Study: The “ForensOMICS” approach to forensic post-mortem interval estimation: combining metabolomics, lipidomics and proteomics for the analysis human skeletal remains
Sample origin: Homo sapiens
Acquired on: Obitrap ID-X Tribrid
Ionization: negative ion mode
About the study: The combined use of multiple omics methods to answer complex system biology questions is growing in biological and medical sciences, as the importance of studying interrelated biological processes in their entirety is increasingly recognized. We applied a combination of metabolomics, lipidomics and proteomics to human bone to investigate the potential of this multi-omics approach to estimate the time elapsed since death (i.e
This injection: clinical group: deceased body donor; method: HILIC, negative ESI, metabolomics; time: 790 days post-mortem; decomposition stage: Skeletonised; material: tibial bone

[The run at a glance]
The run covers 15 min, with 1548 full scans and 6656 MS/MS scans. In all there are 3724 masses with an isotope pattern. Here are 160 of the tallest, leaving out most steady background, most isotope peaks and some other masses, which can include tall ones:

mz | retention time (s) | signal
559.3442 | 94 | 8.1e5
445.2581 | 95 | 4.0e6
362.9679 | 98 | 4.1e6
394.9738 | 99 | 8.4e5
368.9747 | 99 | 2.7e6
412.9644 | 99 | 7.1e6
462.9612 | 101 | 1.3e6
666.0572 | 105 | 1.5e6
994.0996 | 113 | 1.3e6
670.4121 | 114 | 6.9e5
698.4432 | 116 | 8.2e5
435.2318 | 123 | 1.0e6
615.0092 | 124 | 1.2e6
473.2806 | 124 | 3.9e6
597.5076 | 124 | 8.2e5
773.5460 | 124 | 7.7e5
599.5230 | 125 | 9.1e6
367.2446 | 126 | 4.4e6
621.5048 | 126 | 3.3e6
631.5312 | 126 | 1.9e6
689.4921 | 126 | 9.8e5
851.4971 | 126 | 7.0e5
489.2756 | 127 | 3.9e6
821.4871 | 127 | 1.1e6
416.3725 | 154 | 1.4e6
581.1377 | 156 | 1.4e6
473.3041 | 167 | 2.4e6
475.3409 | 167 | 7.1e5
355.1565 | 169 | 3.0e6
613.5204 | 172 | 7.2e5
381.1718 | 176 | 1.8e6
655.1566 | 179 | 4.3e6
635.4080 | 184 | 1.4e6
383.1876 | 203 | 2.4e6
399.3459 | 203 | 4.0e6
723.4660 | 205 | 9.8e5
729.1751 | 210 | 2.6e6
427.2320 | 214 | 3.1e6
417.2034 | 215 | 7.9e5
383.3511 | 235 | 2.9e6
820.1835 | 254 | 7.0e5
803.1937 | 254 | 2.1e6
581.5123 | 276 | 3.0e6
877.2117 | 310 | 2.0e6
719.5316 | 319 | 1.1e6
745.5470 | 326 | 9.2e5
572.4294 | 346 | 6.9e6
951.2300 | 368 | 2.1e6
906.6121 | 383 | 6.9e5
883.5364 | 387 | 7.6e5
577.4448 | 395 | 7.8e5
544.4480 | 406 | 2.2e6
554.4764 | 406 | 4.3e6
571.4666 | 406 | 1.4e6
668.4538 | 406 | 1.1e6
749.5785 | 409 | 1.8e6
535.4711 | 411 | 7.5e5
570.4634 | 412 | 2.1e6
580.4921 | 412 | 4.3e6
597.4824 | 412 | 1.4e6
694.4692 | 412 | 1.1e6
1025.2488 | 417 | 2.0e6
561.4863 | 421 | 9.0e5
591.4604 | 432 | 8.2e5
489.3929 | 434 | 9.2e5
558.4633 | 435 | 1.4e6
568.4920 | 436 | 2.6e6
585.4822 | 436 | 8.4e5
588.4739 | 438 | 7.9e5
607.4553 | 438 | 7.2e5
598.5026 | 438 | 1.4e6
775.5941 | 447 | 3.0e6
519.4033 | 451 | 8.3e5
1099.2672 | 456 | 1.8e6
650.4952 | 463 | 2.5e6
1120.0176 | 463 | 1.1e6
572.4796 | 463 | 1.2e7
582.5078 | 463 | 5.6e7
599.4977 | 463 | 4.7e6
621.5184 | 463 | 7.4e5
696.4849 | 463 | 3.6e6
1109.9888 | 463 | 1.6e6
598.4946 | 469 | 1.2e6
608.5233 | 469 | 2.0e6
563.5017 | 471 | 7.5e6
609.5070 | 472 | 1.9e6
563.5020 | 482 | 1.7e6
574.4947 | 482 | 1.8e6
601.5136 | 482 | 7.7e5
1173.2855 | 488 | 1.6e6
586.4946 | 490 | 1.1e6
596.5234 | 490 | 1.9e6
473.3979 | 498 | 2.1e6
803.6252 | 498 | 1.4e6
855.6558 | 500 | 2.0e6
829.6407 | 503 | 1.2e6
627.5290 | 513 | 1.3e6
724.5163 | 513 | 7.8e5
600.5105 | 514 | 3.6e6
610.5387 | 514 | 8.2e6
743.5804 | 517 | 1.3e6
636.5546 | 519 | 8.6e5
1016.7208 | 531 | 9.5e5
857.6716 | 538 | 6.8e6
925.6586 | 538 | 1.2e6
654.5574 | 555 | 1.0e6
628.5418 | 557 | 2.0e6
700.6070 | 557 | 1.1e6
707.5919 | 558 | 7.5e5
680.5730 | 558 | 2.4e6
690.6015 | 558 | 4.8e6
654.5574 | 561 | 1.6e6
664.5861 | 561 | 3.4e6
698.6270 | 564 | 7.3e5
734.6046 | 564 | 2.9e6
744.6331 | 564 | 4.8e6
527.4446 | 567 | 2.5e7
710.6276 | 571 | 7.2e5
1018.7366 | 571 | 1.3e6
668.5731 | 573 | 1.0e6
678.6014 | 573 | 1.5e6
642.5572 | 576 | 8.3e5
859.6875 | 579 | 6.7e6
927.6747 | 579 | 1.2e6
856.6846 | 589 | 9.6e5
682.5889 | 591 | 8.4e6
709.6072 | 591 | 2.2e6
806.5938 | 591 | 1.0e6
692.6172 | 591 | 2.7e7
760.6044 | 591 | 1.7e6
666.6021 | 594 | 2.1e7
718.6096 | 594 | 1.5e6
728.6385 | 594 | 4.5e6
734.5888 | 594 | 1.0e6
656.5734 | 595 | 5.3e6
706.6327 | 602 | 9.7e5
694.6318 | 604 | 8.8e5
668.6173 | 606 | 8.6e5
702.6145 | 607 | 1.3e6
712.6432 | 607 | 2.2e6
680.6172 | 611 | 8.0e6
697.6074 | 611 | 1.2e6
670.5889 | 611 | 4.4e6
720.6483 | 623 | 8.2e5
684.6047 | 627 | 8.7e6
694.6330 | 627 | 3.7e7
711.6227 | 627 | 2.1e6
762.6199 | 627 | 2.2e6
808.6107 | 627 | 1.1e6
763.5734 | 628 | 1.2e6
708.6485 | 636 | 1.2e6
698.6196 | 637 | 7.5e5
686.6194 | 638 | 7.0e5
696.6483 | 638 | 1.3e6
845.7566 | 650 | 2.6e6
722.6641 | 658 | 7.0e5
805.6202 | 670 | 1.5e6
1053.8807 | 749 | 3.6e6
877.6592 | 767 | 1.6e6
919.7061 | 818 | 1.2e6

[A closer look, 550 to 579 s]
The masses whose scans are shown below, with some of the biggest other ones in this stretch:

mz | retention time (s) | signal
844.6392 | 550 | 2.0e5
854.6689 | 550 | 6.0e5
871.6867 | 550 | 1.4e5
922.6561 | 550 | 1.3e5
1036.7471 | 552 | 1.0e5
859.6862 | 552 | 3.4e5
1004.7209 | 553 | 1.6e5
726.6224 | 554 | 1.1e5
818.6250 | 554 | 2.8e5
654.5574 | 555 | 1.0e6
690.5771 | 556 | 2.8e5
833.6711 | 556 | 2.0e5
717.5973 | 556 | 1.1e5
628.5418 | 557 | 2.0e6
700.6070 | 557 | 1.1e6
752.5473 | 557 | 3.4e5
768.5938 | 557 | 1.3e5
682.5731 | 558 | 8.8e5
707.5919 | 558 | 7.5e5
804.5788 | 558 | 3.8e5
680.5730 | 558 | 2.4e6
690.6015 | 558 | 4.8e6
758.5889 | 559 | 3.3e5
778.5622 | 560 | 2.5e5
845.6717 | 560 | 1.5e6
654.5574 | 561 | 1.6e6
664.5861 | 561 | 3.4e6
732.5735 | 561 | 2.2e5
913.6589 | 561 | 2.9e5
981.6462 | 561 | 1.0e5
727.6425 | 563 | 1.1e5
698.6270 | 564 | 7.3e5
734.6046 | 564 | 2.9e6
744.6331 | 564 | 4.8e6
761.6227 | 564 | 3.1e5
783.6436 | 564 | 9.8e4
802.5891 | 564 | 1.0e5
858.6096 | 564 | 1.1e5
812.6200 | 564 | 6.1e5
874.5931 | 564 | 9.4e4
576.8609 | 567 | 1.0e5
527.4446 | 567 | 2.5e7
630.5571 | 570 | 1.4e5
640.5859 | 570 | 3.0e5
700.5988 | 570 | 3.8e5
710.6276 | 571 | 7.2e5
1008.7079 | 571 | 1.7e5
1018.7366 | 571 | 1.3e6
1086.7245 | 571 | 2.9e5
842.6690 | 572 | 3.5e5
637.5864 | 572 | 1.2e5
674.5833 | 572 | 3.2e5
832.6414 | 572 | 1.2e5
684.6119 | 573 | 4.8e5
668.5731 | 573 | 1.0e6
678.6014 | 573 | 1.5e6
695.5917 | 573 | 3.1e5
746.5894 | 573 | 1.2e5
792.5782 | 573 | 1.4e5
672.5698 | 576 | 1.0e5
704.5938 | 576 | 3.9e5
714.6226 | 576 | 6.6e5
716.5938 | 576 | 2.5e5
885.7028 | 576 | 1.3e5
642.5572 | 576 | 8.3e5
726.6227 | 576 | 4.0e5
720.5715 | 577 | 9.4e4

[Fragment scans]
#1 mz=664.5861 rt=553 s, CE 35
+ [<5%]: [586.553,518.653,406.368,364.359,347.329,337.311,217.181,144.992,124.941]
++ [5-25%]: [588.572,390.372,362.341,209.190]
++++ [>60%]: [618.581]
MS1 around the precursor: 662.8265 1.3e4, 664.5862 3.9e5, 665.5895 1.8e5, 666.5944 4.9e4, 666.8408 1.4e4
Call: Ion formula C41H78NO5-; adduct and structure open.
Assigned peaks: 618.581 = C40H76NO3- (CH2O2 lost) | 588.572 = C39H74NO2- (C2H4O3 lost) | 586.553 = C39H72NO2- (C2H6O3 lost) | 390.372 = C26H48NO- | 362.341 = C24H44NO- | 347.329 = C24H43O- | 209.190 = C14H25O-

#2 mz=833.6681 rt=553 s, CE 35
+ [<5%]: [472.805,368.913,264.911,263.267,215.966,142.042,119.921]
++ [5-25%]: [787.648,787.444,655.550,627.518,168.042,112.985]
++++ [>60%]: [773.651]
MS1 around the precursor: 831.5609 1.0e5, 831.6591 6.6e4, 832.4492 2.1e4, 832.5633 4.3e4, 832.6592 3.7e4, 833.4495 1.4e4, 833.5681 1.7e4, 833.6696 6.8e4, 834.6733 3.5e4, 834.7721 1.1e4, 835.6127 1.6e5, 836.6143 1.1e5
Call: [M+HCOO]- of SM 40:0;O2, C45H93N2O6P.
Assigned peaks: 773.651 = C44H90N2O6P- (C2H4O2 lost) | 168.042 = C4H11NO4P-

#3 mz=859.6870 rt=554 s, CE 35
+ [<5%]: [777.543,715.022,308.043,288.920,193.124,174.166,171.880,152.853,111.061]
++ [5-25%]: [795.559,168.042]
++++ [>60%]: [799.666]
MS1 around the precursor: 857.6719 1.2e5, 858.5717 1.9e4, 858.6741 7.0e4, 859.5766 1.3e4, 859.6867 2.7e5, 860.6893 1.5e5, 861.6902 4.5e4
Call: Fragments are those of a sphingomyelin. Mass fits SM 42:1;O2, C47H95N2O6P, as [M+HCOO]-. Sum composition; the individual chains are not resolved.
Assigned peaks: 799.666 = C46H92N2O6P- (C2H4O2 lost) | 168.042 = C4H11NO4P-

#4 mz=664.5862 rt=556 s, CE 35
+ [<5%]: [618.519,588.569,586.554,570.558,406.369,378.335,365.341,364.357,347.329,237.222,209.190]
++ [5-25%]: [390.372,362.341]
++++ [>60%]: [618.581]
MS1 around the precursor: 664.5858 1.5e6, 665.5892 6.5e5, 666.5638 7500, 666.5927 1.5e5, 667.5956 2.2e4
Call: Ion formula C41H78NO5-; adduct and structure open.
Assigned peaks: 618.581 = C40H76NO3- (CH2O2 lost) | 588.569 = C39H74NO2- (C2H4O3 lost) | 570.558 = C39H72NO- (C2H6O4 lost) | 390.372 = C26H48NO- | 362.341 = C24H44NO-

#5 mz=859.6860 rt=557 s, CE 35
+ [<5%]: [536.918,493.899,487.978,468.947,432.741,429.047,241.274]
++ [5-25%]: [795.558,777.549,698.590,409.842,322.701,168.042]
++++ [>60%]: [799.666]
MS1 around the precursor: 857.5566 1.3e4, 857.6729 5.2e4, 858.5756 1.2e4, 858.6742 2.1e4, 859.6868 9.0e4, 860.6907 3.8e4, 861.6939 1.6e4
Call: SM 42:1;O2, C47H95N2O6P, [M+HCOO]-; sphingomyelin by its class-specific fragments.
Assigned peaks: 799.666 = C46H92N2O6P- (C2H4O2 lost) | 168.042 = C4H11NO4P-

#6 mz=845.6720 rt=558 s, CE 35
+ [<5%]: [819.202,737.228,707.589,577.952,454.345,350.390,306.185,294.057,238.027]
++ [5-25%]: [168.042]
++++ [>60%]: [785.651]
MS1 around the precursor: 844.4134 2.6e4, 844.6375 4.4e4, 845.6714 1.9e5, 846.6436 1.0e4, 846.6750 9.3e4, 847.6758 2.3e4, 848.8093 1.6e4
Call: sphingomyelin; SM 41:1;O2; C46H93N2O6P; [M+HCOO]-. Sum composition; the individual chains are not resolved.
Assigned peaks: 785.651 = C45H90N2O6P- (C2H4O2 lost) | 168.042 = C4H11NO4P-

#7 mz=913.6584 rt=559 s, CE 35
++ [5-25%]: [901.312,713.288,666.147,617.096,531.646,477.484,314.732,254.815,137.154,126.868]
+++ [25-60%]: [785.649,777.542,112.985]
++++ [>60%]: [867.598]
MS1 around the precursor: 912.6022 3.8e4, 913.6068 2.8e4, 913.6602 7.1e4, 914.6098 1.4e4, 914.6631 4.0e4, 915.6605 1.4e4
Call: Elutes with scan 6, and the two masses fit one molecule, C46H93N2O6P, as [M+HCOO]- there and [M+HCOO+HCOONa]- here. So this ion is probably C48H95N2NaO10P-.
Assigned peaks: 867.598 = C47H89NaO10P- (CH6N2 lost) | 112.985 = C2H2NaO4-

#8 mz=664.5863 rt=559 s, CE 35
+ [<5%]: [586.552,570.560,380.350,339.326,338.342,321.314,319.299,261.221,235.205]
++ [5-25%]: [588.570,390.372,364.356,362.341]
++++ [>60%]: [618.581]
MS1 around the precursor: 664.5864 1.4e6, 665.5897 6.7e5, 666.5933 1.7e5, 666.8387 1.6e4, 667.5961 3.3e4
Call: Ion formula C41H78NO5-; adduct and structure open.
Assigned peaks: 618.581 = C40H76NO3- (CH2O2 lost) | 588.570 = C39H74NO2- (C2H4O3 lost) | 390.372 = C26H48NO- | 364.356 = C24H46NO- | 362.341 = C24H44NO-

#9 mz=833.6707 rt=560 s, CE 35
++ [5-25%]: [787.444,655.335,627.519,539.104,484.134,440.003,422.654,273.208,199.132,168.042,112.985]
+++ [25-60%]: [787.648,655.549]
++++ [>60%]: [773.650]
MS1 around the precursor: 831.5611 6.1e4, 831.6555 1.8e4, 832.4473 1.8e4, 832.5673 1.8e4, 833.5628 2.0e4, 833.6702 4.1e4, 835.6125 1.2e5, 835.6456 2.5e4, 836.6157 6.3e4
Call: SM 40:0;O2, C45H93N2O6P, [M+HCOO]-; sphingomyelin by its class-specific fragments.
Assigned peaks: 773.650 = C44H90N2O6P- (C2H4O2 lost) | 199.132 = C11H19O3- | 168.042 = C4H11NO4P-

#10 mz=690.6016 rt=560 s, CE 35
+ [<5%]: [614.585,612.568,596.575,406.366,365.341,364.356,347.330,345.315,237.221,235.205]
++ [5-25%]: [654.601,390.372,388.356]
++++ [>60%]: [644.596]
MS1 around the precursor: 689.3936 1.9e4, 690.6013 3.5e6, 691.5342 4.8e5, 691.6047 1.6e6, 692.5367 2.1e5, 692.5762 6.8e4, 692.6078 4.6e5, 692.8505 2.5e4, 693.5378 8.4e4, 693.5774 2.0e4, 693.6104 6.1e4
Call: Ion formula C43H80NO5-; adduct and structure open.
Assigned peaks: 644.596 = C42H78NO3- (CH2O2 lost) | 614.585 = C41H76NO2- (C2H4O3 lost) | 596.575 = C41H74NO- (C2H6O4 lost) | 390.372 = C26H48NO- | 388.356 = C26H46NO-

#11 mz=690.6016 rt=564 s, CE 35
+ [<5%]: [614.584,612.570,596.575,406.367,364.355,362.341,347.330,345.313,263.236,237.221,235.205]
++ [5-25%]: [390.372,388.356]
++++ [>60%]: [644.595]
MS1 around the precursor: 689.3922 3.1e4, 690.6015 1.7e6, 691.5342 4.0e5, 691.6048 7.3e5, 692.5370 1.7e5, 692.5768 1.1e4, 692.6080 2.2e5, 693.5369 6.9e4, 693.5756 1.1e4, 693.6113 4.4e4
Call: Ion formula C43H80NO5-; adduct and structure open.
Assigned peaks: 644.595 = C42H78NO3- (CH2O2 lost) | 614.584 = C41H76NO2- (C2H4O3 lost) | 612.570 = C41H74NO2- (C2H6O3 lost) | 390.372 = C26H48NO- | 388.356 = C26H46NO-

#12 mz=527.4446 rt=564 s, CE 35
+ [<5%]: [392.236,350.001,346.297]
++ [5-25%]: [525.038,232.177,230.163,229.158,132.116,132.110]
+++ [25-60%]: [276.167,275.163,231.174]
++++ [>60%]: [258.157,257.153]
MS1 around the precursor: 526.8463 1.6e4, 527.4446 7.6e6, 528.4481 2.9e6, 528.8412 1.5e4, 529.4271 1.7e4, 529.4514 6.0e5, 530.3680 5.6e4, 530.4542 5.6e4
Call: Likely formula C35H60O3 ([M-H]-, ion C35H59O3-).
Ranked candidates for C35H60O3 [M-H]-: CCCCCCCCCCCCCCCCCCOC(=O)C=Cc1cc(C(C)(C)C)c(O)c(C(C)(C)C)c1: 0.43 | octadecyl 2-(3,5-ditert-butyl-2-hydroxyphenyl)prop-2-enoate, C=C(C(=O)OCCCCCCCCCCCCCCCCCC)c1cc(C(C)(C)C)cc(C(C)(C)C)c1O: 0.05 | other: 0.52
Assigned peaks: 275.163 = C17H23O3- | 257.153 = C17H21O2- | 231.174 = C16H23O- | 229.158 = C16H21O-

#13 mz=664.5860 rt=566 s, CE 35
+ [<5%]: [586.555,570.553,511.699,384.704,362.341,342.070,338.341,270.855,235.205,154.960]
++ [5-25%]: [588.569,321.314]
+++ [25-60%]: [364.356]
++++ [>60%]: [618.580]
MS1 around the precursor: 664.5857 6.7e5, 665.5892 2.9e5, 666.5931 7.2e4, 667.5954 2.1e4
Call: Ion formula C41H78NO5-; adduct and structure open.
Assigned peaks: 618.580 = C40H76NO3- (CH2O2 lost) | 588.569 = C39H74NO2- (C2H4O3 lost) | 364.356 = C24H46NO- | 362.341 = C24H44NO- | 338.341 = C22H44NO- | 321.314 = C22H41O-

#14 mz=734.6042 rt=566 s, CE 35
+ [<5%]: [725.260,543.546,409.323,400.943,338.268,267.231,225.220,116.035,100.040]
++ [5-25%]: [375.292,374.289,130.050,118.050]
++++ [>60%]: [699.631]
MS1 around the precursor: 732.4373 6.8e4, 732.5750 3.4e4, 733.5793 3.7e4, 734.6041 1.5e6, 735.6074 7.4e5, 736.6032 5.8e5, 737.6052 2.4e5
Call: A weak lead: Cer 42:0;O5, C42H85NO6, [M+Cl]-. Another ion of the same compound would help confirm this.
Assigned peaks: 374.289 = C20H40NO5- | 130.050 = C5H8NO3- | 118.050 = C4H8NO3-

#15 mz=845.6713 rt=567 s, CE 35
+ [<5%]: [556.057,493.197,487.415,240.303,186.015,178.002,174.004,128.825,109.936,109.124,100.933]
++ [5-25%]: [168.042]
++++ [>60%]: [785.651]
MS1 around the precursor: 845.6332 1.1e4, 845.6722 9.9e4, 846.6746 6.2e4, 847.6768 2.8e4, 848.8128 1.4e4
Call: SM 41:1;O2, C46H93N2O6P, [M+HCOO]-; sphingomyelin by its class-specific fragments.
Assigned peaks: 785.651 = C45H90N2O6P- (C2H4O2 lost) | 168.042 = C4H11NO4P-

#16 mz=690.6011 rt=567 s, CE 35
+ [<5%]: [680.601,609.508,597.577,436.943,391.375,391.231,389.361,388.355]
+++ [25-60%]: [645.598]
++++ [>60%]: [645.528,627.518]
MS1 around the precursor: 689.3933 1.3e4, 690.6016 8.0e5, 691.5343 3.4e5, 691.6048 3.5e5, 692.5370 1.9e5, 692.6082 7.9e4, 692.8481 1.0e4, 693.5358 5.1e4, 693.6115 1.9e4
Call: Likely inorganic or metal-containing ion.

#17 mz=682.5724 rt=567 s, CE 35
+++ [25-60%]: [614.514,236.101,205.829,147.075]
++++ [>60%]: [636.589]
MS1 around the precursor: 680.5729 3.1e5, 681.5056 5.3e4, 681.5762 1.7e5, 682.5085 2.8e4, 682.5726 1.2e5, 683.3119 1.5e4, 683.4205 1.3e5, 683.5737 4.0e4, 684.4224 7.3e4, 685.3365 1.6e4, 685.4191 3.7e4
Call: Likely inorganic or metal-containing ion.

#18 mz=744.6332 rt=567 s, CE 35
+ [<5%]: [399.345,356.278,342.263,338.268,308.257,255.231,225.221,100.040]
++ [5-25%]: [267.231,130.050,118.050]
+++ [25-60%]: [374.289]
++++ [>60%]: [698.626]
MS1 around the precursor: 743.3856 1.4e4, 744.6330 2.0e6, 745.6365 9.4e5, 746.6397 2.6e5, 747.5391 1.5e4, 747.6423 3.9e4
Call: Comes out with scan 14, and the two masses fit one molecule, C42H85NO6, as [M+Cl]- there and [M+HCOO]- here. So this ion is probably C43H86NO8-.
Assigned peaks: 698.626 = C42H84NO6- (CH2O2 lost) | 374.289 = C20H40NO5- | 267.231 = C17H31O2- | 130.050 = C5H8NO3- | 118.050 = C4H8NO3-

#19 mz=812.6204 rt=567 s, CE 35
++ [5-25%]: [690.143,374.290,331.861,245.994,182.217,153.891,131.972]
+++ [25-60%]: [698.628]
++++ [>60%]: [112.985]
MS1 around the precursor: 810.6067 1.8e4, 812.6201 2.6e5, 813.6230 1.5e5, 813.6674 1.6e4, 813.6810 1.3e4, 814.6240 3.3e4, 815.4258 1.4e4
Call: Elutes with scan 14, and together they fit one molecule, C42H85NO6, as [M+Cl]- there and [M+CF3COO]- here. From this scan alone: Ion formula C44H87NNaO10-; adduct and structure open. Another ion of the same compound would help confirm this.
Assigned peaks: 698.628 = C42H84NO6- | 374.290 = C20H40NO5- | 112.985 = C2H2NaO4-

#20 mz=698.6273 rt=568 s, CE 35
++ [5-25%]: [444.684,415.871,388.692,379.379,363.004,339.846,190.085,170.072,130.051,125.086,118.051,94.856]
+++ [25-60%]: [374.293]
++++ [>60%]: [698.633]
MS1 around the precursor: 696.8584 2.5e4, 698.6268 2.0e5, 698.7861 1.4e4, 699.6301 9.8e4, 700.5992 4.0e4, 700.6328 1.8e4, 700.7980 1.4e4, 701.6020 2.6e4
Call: Comes out with scan 14, and together they fit one molecule, C42H85NO6, as [M+Cl]- there and [M-H]- here. Probably Cer 42:0;O5, C42H85NO6, as [M-H]-. Another ion of the same compound would help confirm this.
Assigned peaks: 698.633 = precursor | 374.293 = C20H40NO5- | 130.051 = C5H8NO3- | 118.051 = C4H8NO3-

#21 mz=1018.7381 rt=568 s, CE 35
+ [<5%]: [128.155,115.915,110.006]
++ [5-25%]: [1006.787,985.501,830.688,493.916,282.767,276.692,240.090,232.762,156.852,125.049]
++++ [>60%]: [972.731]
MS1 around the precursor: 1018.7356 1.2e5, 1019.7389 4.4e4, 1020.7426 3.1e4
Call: Ion formula C55H104NO15-; adduct and structure open. A better scan would help confirm this.
Assigned peaks: 972.731 = C54H102NO13- (CH2O2 lost)

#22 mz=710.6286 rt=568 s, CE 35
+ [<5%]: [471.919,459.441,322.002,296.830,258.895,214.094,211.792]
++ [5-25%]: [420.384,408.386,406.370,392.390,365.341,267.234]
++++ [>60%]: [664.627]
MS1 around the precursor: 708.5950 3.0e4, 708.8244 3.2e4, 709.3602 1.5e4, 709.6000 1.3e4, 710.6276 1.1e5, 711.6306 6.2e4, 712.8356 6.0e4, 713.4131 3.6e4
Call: A weak lead: Cer 42:1;O3, C42H83NO4, [M+HCOO]-.
Assigned peaks: 664.627 = C42H82NO4- (CH2O2 lost) | 459.441 = C28H59O4- | 420.384 = C27H50NO2- | 408.386 = C26H50NO2- | 406.370 = C26H48NO2- | 392.390 = C26H50NO- | 365.341 = C24H45O2- | 267.234 = C17H31O2-

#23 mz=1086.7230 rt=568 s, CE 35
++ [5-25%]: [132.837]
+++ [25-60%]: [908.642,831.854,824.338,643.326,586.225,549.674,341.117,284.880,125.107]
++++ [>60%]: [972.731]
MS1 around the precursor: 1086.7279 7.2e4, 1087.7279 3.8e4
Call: Appears at about the same time as scan 21, and the two masses fit one molecule, C54H103NO13, as [M+HCOO]- there and [M+HCOO+HCOONa]- here. That would make the ion C56H105NNaO17-.

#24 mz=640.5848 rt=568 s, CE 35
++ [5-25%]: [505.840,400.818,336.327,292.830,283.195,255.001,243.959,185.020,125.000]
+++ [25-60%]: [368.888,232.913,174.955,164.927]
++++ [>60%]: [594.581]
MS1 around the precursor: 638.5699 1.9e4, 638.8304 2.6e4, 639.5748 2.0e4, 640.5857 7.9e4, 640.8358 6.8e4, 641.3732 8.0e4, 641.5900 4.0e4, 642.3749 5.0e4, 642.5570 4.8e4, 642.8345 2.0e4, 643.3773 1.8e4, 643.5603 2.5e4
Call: Ion formula probably C39H78NO5-. Some main peaks are unassigned, so the spectrum may be mixed.

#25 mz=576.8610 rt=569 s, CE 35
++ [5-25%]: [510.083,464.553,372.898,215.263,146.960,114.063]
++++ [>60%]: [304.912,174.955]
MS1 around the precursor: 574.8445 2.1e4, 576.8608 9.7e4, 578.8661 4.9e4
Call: Likely inorganic or metal-containing ion.

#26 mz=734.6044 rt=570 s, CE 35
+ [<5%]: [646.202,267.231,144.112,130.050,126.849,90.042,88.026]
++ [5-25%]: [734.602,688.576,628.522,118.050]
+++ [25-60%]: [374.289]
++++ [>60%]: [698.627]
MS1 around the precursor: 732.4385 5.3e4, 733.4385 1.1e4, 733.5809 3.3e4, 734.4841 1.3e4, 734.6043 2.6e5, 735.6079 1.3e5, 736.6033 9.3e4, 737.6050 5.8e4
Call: Appears at about the same time as scan 20, and the two masses fit one molecule, C42H85NO6, as [M-H]- there and [M+Cl]- here. Probably Cer 42:0;O5, C42H85NO6, as [M+Cl]-.
Assigned peaks: 734.602 = precursor | 698.627 = C42H84NO6- (HCl lost) | 374.289 = C20H40NO5- | 118.050 = C4H8NO3-

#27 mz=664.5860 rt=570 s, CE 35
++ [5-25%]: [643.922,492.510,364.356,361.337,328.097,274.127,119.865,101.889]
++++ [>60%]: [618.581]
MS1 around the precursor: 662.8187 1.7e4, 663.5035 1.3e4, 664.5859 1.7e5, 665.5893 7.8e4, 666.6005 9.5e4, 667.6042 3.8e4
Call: Ion formula probably C41H78NO5-.
Assigned peaks: 618.581 = C40H76NO3- (CH2O2 lost) | 492.510 = C33H66NO- | 364.356 = C24H46NO-

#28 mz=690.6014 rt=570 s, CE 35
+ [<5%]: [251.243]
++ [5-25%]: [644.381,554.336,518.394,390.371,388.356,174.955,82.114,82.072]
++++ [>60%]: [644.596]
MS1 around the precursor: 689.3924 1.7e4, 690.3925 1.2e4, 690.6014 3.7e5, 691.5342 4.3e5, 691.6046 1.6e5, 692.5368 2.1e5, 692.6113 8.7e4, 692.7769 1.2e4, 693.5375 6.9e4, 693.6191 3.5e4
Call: Ion formula probably C43H80NO5-.
Assigned peaks: 644.596 = C42H78NO3- (CH2O2 lost) | 390.371 = C26H48NO- | 388.356 = C26H46NO-

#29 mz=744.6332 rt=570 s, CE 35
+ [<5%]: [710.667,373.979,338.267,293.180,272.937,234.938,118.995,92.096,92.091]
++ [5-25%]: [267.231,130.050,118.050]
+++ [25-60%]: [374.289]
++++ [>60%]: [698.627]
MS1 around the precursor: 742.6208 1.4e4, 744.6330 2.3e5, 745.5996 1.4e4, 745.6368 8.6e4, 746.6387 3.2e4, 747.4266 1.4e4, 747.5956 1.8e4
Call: Comes out with scan 20, and together they fit one molecule, C42H85NO6, as [M-H]- there and [M+HCOO]- here. The ion is then C43H86NO8-.
Assigned peaks: 698.627 = C42H84NO6- (CH2O2 lost) | 374.289 = C20H40NO5- | 267.231 = C17H31O2- | 130.050 = C5H8NO3- | 118.050 = C4H8NO3-

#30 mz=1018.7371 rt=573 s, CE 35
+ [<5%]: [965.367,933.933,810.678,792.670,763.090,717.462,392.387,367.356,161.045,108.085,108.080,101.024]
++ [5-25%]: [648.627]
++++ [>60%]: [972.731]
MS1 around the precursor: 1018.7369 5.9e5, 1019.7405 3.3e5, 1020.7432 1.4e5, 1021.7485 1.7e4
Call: Ion formula C55H104NO15-; adduct and structure open. Class: Sphingolipids.
Assigned peaks: 972.731 = C54H102NO13- (CH2O2 lost) | 810.678 = C48H92NO8- | 648.627 = C42H82NO3- | 392.387 = C26H50NO-

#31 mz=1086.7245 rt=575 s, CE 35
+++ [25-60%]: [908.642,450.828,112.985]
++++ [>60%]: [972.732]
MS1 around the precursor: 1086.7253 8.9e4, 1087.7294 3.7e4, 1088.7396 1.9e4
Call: Comes out with scan 21, and together they fit one molecule, C54H103NO13, as [M+HCOO]- there and [M+HCOO+HCOONa]- here. The ion is then C56H105NNaO17-.
Assigned peaks: 908.642 = C49H91NNaO12- | 112.985 = C2H2NaO4-

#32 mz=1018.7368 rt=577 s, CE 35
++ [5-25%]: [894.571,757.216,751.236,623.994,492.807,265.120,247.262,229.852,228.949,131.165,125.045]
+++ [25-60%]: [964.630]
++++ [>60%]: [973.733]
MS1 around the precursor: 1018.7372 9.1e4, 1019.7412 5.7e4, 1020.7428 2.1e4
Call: Ion formula probably C59H105NO10P-. A better scan would help confirm this. Some main peaks are unassigned, so the spectrum may be mixed.

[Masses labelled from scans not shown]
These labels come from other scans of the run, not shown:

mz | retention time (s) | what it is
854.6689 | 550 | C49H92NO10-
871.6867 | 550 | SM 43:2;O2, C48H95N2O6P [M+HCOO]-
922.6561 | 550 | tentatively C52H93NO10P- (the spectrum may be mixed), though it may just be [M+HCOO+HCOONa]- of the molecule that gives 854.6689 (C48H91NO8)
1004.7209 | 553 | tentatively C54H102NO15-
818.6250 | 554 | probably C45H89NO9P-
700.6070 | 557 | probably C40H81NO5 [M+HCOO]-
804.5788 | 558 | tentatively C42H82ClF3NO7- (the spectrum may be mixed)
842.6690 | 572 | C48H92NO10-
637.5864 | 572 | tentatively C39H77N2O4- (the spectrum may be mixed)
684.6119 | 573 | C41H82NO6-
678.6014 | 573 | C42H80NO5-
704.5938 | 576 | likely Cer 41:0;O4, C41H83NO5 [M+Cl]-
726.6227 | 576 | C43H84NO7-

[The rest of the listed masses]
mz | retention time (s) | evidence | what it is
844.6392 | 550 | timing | probably [M+Cl]- of the molecule that gives 854.6689 (C48H91NO8)
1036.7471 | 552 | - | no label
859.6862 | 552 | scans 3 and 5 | SM 42:1;O2, C47H95N2O6P [M+HCOO]-
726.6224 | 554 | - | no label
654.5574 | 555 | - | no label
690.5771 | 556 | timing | probably [M+Cl]- of the molecule that gives 700.6070 (C40H81NO5)
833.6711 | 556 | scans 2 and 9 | SM 40:0;O2, C45H93N2O6P [M+HCOO]-
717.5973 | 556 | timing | probably [M+NO3]- of the molecule that gives 700.6070 (C40H81NO5)
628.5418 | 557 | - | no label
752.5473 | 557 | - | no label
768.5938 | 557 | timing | probably [M+HCOO+HCOONa]- of the molecule that gives 700.6070 (C40H81NO5)
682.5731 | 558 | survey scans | probably an isotope peak of 680.5730
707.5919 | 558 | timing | probably [M+NO3]- of the molecule that gives 690.6015 (C42H79NO3)
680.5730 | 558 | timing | probably [M+Cl]- of the molecule that gives 690.6015 (C42H79NO3)
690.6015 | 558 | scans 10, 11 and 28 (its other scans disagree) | C43H80NO5-, which with 680.5730, 707.5919 and 758.5889 fits [M+HCOO]- of C42H79NO3
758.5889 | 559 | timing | probably [M+HCOO+HCOONa]- of the molecule that gives 690.6015 (C42H79NO3)
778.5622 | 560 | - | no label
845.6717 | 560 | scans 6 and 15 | SM 41:1;O2, C46H93N2O6P [M+HCOO]-
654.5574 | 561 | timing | probably [M+Cl]- of the molecule that gives 664.5861 (C40H77NO3)
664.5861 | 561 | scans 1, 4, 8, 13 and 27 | C41H78NO5-, which with 654.5574 and 732.5735 fits [M+HCOO]- of C40H77NO3
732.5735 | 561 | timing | probably [M+HCOO+HCOONa]- of the molecule that gives 664.5861 (C40H77NO3)
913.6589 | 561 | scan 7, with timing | probably [M+HCOO+HCOONa]- of the molecule that gives 845.6717 (SM 41:1;O2)
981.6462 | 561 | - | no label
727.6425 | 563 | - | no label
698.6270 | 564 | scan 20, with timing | probably [M-H]- of the molecule that gives 734.6046 (likely Cer 42:0;O5)
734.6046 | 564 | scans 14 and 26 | likely Cer 42:0;O5, C42H85NO6 [M+Cl]-
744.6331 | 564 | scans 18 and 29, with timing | probably [M+HCOO]- of the molecule that gives 734.6046 (likely Cer 42:0;O5)
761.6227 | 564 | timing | probably [M+NO3]- of the molecule that gives 734.6046 (likely Cer 42:0;O5)
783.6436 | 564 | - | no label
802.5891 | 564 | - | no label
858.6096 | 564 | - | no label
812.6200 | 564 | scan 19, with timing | probably C44H87NNaO10-, though it may just be [M+CF3COO]- of the molecule that gives 734.6046 (likely Cer 42:0;O5)
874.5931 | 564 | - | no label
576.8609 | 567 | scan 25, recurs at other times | probably an inorganic or metal-containing ion (perhaps background, or a peak's tail)
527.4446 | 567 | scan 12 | probably C35H60O3 [M-H]-
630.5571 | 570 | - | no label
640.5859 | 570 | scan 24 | tentatively C39H78NO5- (the spectrum may be mixed)
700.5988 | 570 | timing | probably [M+Cl]- of the molecule that gives 710.6276 (tentatively Cer 42:1;O3)
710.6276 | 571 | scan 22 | tentatively Cer 42:1;O3, C42H83NO4 [M+HCOO]-
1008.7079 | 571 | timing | probably [M+Cl]- of the molecule that gives 1018.7366 (C54H103NO13)
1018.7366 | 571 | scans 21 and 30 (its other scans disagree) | probably C55H104NO15-, which with 1008.7079 and 1086.7245 fits [M+HCOO]- of C54H103NO13
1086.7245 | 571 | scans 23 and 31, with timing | probably [M+HCOO+HCOONa]- of the molecule that gives 1018.7366 (C54H103NO13)
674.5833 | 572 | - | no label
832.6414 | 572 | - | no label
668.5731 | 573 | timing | probably [M+Cl]- of the molecule that gives 678.6014 (C41H79NO3)
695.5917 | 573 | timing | probably [M+NO3]- of the molecule that gives 678.6014 (C41H79NO3)
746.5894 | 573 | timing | probably [M+HCOO+HCOONa]- of the molecule that gives 678.6014 (C41H79NO3)
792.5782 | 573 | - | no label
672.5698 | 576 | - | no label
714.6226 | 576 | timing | probably [M+HCOO]- of the molecule that gives 704.5938 (likely Cer 41:0;O4)
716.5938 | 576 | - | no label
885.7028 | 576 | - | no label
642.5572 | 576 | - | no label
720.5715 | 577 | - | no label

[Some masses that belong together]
- At 550 s, 2 masses probably come from one molecule, C48H91NO8: 854.6689 [M+HCOO]- and 844.6392 [M+Cl]-.
- At 557 s, 4 masses probably come from one molecule, C40H81NO5: 700.6070 [M+HCOO]-, 690.5771 [M+Cl]-, 717.5973 [M+NO3]- and 768.5938 [M+HCOO+HCOONa]-.
- At 558 s, 4 masses probably come from one molecule, C42H79NO3: 690.6015 [M+HCOO]-, 680.5730 [M+Cl]-, 707.5919 [M+NO3]- and 758.5889 [M+HCOO+HCOONa]-.
- At 560 s, 2 masses probably come from one molecule, SM 41:1;O2 (C46H93N2O6P): 845.6717 [M+HCOO]- and 913.6589 [M+HCOO+HCOONa]-.
- At 561 s, 3 masses probably come from one molecule, C40H77NO3: 664.5861 [M+HCOO]-, 654.5574 [M+Cl]- and 732.5735 [M+HCOO+HCOONa]-.
- At 564 s, 4 masses probably come from one molecule, likely Cer 42:0;O5 (C42H85NO6): 734.6046 [M+Cl]-, 698.6270 [M-H]-, 744.6331 [M+HCOO]- and 761.6227 [M+NO3]-.
- At 571 s, 2 masses probably come from one molecule, tentatively Cer 42:1;O3 (C42H83NO4): 710.6276 [M+HCOO]- and 700.5988 [M+Cl]-.
- At 571 s, 3 masses probably come from one molecule, C54H103NO13: 1018.7366 [M+HCOO]-, 1008.7079 [M+Cl]- and 1086.7245 [M+HCOO+HCOONa]-.
- At 573 s, 4 masses probably come from one molecule, C41H79NO3: 678.6014 [M+HCOO]-, 668.5731 [M+Cl]-, 695.5917 [M+NO3]- and 746.5894 [M+HCOO+HCOONa]-.
- At 576 s, 2 masses probably come from one molecule, likely Cer 41:0;O4 (C41H83NO5): 704.5938 [M+Cl]- and 714.6226 [M+HCOO]-.